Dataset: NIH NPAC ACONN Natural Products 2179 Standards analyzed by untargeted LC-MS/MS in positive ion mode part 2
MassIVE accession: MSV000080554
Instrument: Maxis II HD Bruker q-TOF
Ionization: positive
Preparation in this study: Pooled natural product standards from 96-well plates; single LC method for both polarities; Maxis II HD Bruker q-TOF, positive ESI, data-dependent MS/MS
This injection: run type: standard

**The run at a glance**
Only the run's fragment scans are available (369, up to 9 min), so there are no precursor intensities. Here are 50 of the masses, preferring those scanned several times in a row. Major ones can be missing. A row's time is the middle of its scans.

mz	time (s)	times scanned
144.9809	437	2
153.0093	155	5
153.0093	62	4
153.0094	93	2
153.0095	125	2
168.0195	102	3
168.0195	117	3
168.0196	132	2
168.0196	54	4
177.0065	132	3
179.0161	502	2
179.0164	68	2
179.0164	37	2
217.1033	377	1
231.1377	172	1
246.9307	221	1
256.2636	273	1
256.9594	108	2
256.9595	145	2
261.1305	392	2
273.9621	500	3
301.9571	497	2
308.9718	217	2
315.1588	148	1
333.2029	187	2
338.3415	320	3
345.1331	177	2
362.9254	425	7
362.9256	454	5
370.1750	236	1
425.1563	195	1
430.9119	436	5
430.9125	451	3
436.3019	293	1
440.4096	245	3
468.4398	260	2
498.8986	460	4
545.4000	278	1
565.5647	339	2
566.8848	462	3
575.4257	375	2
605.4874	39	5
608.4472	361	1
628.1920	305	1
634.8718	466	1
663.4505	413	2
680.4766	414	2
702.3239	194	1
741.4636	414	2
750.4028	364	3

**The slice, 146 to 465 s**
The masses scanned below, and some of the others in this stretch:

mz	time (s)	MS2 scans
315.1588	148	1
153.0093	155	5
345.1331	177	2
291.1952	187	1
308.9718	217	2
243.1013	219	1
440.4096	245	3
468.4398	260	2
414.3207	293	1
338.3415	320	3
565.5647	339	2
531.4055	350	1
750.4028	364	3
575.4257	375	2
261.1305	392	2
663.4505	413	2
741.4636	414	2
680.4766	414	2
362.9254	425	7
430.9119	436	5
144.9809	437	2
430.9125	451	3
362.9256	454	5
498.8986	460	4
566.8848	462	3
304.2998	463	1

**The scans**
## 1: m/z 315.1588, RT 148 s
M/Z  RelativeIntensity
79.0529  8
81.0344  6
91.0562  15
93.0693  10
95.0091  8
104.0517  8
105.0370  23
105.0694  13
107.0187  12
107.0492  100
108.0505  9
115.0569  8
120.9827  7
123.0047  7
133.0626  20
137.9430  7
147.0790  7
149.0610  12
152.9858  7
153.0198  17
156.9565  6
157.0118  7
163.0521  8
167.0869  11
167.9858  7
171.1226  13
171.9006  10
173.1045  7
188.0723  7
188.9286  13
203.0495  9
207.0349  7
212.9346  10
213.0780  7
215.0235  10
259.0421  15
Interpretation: The ion is C19H23O4+.

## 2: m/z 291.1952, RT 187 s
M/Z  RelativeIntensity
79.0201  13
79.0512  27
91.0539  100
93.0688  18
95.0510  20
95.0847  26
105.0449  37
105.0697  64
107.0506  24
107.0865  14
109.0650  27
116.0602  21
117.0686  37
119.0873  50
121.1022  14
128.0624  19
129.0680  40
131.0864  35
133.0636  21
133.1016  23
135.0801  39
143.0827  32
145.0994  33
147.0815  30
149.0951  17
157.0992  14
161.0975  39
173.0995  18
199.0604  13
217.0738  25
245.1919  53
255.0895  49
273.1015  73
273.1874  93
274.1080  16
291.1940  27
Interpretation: The ion is C18H27O3+.

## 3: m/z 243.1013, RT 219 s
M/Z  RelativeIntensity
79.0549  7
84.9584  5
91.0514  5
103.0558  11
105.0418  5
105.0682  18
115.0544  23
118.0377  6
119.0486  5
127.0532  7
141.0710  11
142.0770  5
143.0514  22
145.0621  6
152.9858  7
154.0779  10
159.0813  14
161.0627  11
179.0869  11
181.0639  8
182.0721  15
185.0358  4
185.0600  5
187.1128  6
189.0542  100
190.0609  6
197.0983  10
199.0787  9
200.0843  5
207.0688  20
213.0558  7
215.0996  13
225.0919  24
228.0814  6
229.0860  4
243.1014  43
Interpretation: The ion is C15H15O3+.

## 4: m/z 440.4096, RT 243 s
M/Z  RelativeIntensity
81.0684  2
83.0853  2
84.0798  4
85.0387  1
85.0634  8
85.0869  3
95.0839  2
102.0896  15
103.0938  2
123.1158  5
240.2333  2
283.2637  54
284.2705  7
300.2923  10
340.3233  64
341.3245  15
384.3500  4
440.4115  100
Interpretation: Likely formula C27H53NO3 ([M+H]+, ion C27H54NO3+).
Candidates for C27H53NO3 [M+H]+, with the chance of each: CCCCCCCCCCCCCCCC(=O)OCCN1C(C)(C)CC(O)CC1(C)C (in silico): 0.20 | something else: 0.80

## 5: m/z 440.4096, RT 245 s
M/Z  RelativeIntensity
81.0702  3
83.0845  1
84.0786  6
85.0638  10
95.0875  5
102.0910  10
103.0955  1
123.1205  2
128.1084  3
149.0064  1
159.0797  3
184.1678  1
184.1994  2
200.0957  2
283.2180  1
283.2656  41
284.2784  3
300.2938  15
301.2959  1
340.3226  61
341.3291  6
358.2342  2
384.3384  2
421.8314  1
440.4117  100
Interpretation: Likely formula C27H53NO3 ([M+H]+, ion C27H54NO3+).
Candidates for C27H53NO3 [M+H]+, with the chance of each: CCCCCCCCCCCCCCCC(=O)OCCN1C(C)(C)CC(O)CC1(C)C (in silico): 0.20 | something else: 0.80

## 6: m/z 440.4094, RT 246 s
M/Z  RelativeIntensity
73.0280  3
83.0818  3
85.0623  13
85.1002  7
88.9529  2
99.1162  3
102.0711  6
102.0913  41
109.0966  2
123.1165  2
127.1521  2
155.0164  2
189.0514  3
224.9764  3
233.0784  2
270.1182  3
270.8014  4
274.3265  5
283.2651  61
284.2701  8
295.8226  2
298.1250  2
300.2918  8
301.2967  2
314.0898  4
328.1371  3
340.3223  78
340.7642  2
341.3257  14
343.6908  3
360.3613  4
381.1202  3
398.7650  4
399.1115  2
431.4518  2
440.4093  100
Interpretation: Likely formula C27H53NO3 ([M+H]+, ion C27H54NO3+). Likely class: Fatty Acyls.
Candidates for C27H53NO3 [M+H]+, with the chance of each: CCCCCCCCCCCCCCCC(=O)OCCN1C(C)(C)CC(O)CC1(C)C (in silico): 0.21 | something else: 0.79

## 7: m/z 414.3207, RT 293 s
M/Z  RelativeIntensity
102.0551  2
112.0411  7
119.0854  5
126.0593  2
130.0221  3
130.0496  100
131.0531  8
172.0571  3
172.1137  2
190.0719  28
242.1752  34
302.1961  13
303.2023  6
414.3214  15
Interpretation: Likely formula C23H43NO5 ([M+H]+, ion C23H44NO5+).

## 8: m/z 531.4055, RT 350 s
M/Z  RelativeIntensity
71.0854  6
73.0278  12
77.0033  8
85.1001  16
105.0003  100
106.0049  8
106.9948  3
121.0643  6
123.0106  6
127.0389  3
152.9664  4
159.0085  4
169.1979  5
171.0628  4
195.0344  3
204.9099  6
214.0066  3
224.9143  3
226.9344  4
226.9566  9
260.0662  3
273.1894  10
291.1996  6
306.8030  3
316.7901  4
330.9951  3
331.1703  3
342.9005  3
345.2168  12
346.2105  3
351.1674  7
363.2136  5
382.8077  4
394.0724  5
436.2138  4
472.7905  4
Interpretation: Likely formula C30H58O5S ([M+H]+, ion C30H59O5S+). Likely class: Carboxylic acids and derivatives.

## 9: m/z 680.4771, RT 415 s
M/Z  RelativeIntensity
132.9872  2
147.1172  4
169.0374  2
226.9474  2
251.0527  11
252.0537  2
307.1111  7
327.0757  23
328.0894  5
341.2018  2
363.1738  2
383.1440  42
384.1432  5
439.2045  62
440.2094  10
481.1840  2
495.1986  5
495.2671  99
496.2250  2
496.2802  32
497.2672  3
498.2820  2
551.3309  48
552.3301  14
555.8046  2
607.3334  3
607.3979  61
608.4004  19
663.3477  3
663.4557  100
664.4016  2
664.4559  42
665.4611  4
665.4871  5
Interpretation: The ion is C42H67NO4P+. Likely class: Organic phosphoric acids and derivatives.

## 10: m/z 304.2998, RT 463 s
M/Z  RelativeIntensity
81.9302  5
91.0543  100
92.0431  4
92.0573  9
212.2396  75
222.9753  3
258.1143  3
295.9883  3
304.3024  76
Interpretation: Benzododecinium, CCCCCCCCCCCC[N+](C)(C)Cc1ccccc1 or a close isomer (C21H38N, [M]+). Likely class: Benzene and substituted derivatives.
Candidates for C21H38N [M]+, with the chance of each: Benzododecinium, CCCCCCCCCCCC[N+](C)(C)Cc1ccccc1: 0.48 | something else: 0.52

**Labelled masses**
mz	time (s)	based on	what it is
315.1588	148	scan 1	C19H23O4+
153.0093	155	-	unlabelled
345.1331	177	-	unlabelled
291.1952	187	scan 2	C18H27O3+
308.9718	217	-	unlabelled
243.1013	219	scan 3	C15H15O3+
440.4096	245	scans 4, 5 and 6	probably C27H53NO3 [M+H]+
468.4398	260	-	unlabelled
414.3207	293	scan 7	probably C23H43NO5 [M+H]+
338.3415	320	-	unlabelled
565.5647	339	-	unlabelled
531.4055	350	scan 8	probably C30H58O5S [M+H]+
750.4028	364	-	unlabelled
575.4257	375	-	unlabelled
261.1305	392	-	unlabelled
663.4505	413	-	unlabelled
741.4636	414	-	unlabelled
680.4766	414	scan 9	C42H67NO4P+
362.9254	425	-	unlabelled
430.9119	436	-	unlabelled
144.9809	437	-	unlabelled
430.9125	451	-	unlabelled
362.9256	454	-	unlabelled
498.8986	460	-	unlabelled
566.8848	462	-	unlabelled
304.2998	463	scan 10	Benzododecinium or an isomer, C21H38N [M]+, usually a lab contaminant